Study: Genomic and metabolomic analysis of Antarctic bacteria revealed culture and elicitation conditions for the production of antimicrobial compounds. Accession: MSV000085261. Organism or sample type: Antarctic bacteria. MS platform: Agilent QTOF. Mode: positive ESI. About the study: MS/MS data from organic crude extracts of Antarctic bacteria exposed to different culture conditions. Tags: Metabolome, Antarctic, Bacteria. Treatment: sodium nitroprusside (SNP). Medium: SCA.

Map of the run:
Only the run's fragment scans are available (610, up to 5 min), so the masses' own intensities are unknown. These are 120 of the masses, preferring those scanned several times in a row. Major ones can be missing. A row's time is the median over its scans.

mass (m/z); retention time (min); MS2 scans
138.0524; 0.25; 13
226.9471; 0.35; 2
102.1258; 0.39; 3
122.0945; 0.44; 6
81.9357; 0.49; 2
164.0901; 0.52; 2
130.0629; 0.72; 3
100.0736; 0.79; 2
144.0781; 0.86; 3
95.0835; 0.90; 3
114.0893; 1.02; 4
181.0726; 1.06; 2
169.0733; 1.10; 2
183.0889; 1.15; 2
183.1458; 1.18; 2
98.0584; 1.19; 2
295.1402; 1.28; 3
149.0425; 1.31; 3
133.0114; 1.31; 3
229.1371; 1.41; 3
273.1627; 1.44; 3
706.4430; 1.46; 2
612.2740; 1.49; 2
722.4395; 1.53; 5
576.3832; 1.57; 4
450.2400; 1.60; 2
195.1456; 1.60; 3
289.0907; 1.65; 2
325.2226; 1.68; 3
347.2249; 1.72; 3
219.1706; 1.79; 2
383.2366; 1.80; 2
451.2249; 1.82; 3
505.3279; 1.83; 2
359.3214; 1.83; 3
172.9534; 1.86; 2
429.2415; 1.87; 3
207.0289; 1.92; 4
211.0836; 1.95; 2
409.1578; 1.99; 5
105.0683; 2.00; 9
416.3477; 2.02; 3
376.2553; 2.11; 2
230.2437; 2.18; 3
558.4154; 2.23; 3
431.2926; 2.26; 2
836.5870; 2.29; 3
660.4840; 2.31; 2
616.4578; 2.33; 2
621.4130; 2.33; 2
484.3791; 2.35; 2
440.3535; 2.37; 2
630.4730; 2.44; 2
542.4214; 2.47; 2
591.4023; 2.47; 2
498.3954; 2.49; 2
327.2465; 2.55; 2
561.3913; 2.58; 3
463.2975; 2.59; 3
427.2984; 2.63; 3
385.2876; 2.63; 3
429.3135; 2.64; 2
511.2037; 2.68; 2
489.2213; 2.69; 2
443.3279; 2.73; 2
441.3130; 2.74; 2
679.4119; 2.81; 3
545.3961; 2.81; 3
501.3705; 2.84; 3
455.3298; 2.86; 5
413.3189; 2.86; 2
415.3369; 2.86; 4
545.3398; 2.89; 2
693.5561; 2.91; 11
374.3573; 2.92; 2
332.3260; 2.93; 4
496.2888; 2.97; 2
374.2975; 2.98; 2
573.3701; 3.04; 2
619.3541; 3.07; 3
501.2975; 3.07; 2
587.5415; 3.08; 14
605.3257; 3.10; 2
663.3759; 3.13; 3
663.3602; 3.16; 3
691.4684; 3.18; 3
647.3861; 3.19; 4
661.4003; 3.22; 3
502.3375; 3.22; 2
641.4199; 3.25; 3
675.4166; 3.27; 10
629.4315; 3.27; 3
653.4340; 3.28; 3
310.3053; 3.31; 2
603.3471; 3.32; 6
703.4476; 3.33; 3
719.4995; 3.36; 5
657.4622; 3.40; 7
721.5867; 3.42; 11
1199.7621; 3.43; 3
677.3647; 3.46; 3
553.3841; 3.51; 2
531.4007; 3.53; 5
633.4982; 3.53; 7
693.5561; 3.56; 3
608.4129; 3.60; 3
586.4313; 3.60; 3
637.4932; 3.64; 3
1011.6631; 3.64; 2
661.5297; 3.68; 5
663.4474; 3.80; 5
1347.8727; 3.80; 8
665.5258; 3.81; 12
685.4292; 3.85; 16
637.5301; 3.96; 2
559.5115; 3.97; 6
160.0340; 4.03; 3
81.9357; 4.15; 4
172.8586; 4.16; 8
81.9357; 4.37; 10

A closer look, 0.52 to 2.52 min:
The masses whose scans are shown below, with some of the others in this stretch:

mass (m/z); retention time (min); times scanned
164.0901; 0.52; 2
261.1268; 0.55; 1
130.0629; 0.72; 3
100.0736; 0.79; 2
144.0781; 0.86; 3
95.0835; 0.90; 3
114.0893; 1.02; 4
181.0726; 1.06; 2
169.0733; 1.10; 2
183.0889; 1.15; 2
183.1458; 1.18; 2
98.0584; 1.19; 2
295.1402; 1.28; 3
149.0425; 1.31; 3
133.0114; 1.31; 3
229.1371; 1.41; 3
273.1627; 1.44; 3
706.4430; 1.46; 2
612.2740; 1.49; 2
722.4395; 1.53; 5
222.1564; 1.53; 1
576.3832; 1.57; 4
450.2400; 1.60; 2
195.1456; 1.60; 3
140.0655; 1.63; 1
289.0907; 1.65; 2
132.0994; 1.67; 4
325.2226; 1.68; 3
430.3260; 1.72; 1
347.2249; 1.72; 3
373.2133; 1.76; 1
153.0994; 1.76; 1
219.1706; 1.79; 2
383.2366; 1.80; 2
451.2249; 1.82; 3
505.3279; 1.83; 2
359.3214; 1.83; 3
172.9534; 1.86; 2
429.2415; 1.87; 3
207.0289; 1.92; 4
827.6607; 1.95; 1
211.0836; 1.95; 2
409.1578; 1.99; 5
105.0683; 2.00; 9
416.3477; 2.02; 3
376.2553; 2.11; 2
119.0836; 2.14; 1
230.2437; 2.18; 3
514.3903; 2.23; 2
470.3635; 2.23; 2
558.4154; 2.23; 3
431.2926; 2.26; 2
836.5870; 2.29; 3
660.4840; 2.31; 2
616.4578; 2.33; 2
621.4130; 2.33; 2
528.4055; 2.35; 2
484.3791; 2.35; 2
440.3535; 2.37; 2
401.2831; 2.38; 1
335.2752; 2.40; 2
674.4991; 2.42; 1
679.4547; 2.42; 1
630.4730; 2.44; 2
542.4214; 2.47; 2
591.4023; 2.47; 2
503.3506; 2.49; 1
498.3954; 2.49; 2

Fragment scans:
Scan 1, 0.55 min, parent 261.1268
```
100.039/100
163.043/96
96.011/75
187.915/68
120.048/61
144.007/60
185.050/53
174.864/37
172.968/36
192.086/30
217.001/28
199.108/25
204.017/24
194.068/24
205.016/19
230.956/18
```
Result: By mass alone: 100.039 C4H6NO2+. Ranked ion formulas (unconfirmed): C11H21N2O3S+, score 0.08.

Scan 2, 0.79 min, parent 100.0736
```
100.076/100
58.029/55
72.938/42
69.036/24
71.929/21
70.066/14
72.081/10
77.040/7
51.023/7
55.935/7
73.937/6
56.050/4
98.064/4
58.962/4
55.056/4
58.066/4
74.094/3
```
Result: By mass alone: 58.066 C3H8N+, 56.050 C3H6N+.

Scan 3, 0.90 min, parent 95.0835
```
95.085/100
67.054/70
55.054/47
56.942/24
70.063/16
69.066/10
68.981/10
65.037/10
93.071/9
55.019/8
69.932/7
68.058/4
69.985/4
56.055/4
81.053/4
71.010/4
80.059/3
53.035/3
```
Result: Tentative composition C7H11+. (p = 0.90).
Peak assignments: 95.085: precursor; 67.054: C5H7+ loss of C2H4; 65.037: C5H5+ loss of C2H6; 55.054: C4H7+ loss of C3H4

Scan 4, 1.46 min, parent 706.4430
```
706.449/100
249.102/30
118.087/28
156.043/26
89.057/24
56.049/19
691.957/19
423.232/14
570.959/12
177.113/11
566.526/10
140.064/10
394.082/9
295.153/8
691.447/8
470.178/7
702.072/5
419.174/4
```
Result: Tentative composition C39H64NO10+. This scan alone may not settle the call.

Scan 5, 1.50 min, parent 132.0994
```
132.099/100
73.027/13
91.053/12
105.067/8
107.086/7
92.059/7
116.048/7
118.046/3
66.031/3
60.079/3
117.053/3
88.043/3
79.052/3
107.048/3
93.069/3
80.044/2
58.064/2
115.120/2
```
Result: Losses from the precursor: C3H9N to 73.027. By mass alone: 73.027 C3H5O2+, 58.064 C3H8N+.

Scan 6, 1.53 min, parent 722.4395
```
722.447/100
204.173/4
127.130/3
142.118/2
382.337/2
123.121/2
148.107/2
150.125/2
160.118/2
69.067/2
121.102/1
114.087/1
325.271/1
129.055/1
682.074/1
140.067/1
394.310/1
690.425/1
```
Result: Tentative composition C39H64NO11+. This scan alone may not settle the call.

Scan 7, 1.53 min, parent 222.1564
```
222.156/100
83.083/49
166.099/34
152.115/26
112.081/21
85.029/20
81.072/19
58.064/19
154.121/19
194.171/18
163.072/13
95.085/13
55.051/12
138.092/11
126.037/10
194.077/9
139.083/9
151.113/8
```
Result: By mass alone: 58.064 C3H8N+.

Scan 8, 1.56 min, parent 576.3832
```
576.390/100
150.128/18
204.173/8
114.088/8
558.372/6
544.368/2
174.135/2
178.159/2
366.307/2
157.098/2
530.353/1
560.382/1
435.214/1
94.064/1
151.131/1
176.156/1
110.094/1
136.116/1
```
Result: Losses from the precursor: H2O to 558.372. By mass alone: 150.128 C10H16N+.

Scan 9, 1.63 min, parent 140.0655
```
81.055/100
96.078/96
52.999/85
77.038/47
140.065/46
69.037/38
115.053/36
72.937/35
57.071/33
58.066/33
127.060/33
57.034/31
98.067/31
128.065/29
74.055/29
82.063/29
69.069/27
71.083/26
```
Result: By mass alone: 69.069 C5H9+.

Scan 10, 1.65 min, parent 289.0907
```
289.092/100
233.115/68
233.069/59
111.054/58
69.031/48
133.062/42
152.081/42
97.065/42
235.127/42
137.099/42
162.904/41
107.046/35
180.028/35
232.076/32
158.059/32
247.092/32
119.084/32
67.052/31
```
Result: Not annotated.

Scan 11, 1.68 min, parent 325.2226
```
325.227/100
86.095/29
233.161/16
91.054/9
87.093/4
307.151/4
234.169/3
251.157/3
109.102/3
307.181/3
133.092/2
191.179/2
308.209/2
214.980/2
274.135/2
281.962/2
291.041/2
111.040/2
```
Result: Tentatively Denatonium, CC[N+](CC)(CC(=O)Nc1c(C)cccc1C)Cc1ccccc1 (C21H29N2O, [M]+). This scan alone may not settle the call. (p = 0.51).
Structure candidates for C21H29N2O [M]+, most likely first: Denatonium, CC[N+](CC)(CC(=O)Nc1c(C)cccc1C)Cc1ccccc1: 0.51; not listed: 0.49
Peak assignments: 325.227: precursor; 191.179: C14H23+ loss of C7H6N2O; 109.102: C8H13+; 91.054: C7H7+; 86.095: C5H12N+

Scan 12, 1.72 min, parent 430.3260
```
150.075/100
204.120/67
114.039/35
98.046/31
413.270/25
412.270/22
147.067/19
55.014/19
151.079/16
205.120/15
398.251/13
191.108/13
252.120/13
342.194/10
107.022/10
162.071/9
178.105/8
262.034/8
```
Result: Tentative composition C27H44NO3+. This scan alone may not settle the call. Some main peaks are unassigned, so the spectrum may be mixed.

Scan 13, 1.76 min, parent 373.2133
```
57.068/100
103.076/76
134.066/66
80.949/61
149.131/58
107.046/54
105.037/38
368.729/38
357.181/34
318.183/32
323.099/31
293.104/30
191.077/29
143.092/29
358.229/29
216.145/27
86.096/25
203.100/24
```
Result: By mass alone: 86.096 C5H12N+, 57.068 C4H9+.

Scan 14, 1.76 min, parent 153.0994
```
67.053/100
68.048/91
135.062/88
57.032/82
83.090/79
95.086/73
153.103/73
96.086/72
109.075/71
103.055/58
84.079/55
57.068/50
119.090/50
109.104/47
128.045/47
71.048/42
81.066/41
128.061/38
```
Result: By mass alone: 84.079 C5H10N+.

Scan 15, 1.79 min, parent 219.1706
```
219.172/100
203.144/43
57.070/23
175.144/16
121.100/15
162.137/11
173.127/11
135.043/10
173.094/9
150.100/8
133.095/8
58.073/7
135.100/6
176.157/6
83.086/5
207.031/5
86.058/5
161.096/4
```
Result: Losses from the precursor: C2H6O to 173.127. By mass alone: 135.100 C6H15O3+, 133.095 C5H13N2O2+, 83.086 C6H11+, 57.070 C4H9+.

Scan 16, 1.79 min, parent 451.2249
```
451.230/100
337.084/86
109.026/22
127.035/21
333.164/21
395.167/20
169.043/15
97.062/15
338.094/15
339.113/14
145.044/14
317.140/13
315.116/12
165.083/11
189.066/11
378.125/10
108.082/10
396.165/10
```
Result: Tentative composition C22H36NaO8+. This ion alone may not settle the call.

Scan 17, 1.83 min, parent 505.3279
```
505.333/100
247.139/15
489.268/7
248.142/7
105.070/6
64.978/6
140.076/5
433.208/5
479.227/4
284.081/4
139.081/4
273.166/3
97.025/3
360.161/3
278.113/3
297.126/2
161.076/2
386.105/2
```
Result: Ion formula C24H50NaO9+; adduct and structure open. This ion alone may not settle the call.

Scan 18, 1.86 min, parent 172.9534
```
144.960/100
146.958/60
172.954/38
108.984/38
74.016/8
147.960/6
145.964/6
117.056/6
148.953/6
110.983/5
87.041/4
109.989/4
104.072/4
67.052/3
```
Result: Reads as inorganic or metal-containing ion. (p = 0.80)

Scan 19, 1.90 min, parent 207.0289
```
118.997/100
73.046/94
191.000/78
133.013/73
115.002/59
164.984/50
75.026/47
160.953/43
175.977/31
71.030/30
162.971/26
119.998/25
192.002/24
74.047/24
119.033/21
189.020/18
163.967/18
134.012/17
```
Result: Losses from the precursor: H2O to 189.020. By mass alone: 115.002 C4H3O4+.

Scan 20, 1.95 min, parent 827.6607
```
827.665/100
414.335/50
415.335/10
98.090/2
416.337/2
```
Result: Tentative composition C54H87N2O4+. This ion alone may not settle the call. (p = 0.63).
Peak assignments: 827.665: precursor; 415.335: C31H43+; 414.335: C27H44NO2+

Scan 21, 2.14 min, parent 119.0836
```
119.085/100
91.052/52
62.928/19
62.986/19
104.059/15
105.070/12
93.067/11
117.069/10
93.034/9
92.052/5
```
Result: Losses from the precursor: C2H4 to 91.052.

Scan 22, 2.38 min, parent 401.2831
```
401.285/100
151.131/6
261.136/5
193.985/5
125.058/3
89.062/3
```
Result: Ion formula C20H42NaO6+; adduct and structure open. This ion alone may not settle the call.

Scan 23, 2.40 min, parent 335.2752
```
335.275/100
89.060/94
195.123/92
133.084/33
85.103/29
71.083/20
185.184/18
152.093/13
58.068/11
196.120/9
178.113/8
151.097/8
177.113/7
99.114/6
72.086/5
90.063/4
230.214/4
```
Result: Ion C18H39O5+, likely [M+H]+ of C18H38O5; structure open. This scan alone may not settle the call. (p = 0.78).
Structure candidates for C18H38O5 [M+H]+, most likely first: 2-[2-[2-(2-decoxyethoxy)ethoxy]ethoxy]ethanol, CCCCCCCCCCOCCOCCOCCOCCO: 0.31; 2-[2-[2-[2-(8-methylnonoxy)ethoxy]ethoxy]ethoxy]ethanol, CC(C)CCCCCCCOCCOCCOCCOCCO: 0.03; not listed: 0.66
Peak assignments: 335.275: precursor; 195.123: C8H19O5+ loss of C10H20; 151.097: C6H15O4+ loss of C12H24O

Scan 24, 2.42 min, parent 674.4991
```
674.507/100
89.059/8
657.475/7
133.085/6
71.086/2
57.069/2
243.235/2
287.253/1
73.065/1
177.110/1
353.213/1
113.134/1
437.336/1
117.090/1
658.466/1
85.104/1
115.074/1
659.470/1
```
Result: Tentatively CCCCCCCCCCCOCCOCCOCCOCCOCCOCCOCCOCCOCCOCCOCCO or a related isomer (C33H68O12, [M+NH4]+). (p = 0.50). Class: Organooxygen compounds.
Structure candidates for C33H68O12 [M+NH4]+, most likely first: CCCCCCCCCCCOCCOCCOCCOCCOCCOCCOCCOCCOCCOCCOCCO: 0.39; not listed: 0.61
Peak assignments: 674.507: precursor; 658.466: C32H68NO12+ loss of CH4; 657.475: C33H69O12+ loss of NH3; 177.110: C8H17O4+; 133.085: C6H13O3+; 117.090: C6H13O2+; 115.074: C6H11O2+; 89.059: C4H9O2+; 73.065: C4H9O+; 71.086: C5H11+; 57.069: C4H9+

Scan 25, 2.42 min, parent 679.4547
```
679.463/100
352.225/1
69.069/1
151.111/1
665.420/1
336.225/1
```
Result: Appears at about the same time as scan 24, and together they fit one molecule, C33H68O12, as [M+NH4]+ there and [M+Na]+ here. So this ion is probably C33H68NaO12+.
Peak assignments: 679.463: precursor; 151.111: C10H15O+; 69.069: C5H9+

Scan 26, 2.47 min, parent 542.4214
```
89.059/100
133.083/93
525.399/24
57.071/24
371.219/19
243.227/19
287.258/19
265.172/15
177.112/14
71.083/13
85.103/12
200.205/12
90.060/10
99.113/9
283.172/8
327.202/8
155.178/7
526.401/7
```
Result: Ion formula C27H60NO9+; adduct and structure open. This scan alone may not settle the call. Some main peaks are unassigned, so the spectrum may be mixed.

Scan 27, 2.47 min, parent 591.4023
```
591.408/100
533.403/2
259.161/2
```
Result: Tentatively CCCCCCCCCCCOCCOCCOCCOCCOCCOCCOCCOCCOCCO or a related isomer (C29H60O10, [M+Na]+). (p = 0.51). Class: Organooxygen compounds. This ion alone may not settle the call.
Peak assignments: 591.408: precursor; 533.403: C29H57O8+

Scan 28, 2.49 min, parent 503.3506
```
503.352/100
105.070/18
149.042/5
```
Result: Tentatively CCCCCCCCCCCOCCOCCOCCOCCOCCOCCOCCO or a related isomer (C25H52O8, [M+Na]+). (p = 0.59). Class: Organooxygen compounds. This ion alone may not settle the call.
Peak assignments: 503.352: precursor; 149.042: C5H9O5+; 105.070: C8H9+

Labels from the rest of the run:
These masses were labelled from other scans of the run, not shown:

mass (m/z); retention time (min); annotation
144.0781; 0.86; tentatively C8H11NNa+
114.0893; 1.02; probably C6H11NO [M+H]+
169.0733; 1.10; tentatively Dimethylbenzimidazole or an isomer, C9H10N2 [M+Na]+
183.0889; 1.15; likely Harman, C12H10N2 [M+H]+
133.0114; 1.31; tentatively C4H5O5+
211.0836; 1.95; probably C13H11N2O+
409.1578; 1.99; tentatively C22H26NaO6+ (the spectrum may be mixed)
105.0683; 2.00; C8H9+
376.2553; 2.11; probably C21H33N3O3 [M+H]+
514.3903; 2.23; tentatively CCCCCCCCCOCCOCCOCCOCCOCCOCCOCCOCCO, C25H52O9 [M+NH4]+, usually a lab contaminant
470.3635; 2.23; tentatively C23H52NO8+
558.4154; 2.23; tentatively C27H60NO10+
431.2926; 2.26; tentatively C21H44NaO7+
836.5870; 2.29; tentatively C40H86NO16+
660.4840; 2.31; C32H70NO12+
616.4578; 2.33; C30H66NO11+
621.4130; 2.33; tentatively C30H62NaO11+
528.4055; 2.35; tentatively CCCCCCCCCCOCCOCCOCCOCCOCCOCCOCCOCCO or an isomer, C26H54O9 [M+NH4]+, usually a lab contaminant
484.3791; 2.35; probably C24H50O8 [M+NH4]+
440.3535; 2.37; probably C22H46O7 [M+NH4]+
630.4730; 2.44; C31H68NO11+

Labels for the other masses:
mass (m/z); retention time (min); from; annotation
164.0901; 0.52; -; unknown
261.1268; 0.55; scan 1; unknown
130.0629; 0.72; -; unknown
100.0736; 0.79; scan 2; unknown
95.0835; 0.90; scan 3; tentatively C7H11+
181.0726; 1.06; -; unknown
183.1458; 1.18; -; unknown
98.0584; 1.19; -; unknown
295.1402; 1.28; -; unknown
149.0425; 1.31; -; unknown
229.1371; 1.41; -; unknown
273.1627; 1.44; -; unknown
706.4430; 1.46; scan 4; tentatively C39H64NO10+
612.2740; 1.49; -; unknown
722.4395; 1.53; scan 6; tentatively C39H64NO11+
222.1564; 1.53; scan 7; unknown
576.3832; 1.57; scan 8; unknown
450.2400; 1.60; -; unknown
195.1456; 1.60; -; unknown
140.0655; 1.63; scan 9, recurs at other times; unknown (perhaps background, or a peak's tail)
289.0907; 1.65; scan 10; unknown
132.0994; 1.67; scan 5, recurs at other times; unknown (perhaps background, or a peak's tail)
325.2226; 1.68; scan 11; tentatively Denatonium, C21H29N2O [M]+, usually a lab contaminant
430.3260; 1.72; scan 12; tentatively C27H44NO3+ (the spectrum may be mixed)
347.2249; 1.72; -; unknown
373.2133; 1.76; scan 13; unknown
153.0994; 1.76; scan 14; unknown
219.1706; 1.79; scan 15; unknown
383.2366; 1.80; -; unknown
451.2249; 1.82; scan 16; tentatively C22H36NaO8+
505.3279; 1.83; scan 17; probably C24H50NaO9+
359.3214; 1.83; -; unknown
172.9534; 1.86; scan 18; probably an inorganic or metal-containing ion
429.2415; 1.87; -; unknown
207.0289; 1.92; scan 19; unknown
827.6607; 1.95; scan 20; tentatively C54H87N2O4+
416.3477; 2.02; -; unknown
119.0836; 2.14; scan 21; unknown
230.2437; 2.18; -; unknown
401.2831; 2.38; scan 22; probably C20H42NaO6+
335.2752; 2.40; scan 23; probably C18H38O5 [M+H]+
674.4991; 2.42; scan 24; tentatively CCCCCCCCCCCOCCOCCOCCOCCOCCOCCOCCOCCOCCOCCOCCO or an isomer, C33H68O12 [M+NH4]+, usually a lab contaminant
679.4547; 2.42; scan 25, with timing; probably [M+Na]+ of the molecule that gives 674.4991 (C33H68O12), usually a lab contaminant
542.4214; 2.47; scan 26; probably C27H60NO9+ (the spectrum may be mixed)
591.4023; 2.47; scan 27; tentatively CCCCCCCCCCCOCCOCCOCCOCCOCCOCCOCCOCCOCCO or an isomer, C29H60O10 [M+Na]+, usually a lab contaminant
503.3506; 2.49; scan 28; tentatively CCCCCCCCCCCOCCOCCOCCOCCOCCOCCOCCO or an isomer, C25H52O8 [M+Na]+, usually a lab contaminant
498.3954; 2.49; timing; probably [M+NH4]+ of the molecule that gives 503.3506 (tentatively CCCCCCCCCCCOCCOCCOCCOCCOCCOCCOCCO or an isomer), usually a lab contaminant

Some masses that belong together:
- At 2.42 min, 2 masses probably come from one molecule, tentatively CCCCCCCCCCCOCCOCCOCCOCCOCCOCCOCCOCCOCCOCCOCCO or an isomer (C33H68O12), usually a lab contaminant: 674.4991 [M+NH4]+ and 679.4547 [M+Na]+.
- At 2.49 min, 2 masses probably come from one molecule, tentatively CCCCCCCCCCCOCCOCCOCCOCCOCCOCCOCCO or an isomer (C25H52O8), usually a lab contaminant: 503.3506 [M+Na]+ and 498.3954 [M+NH4]+.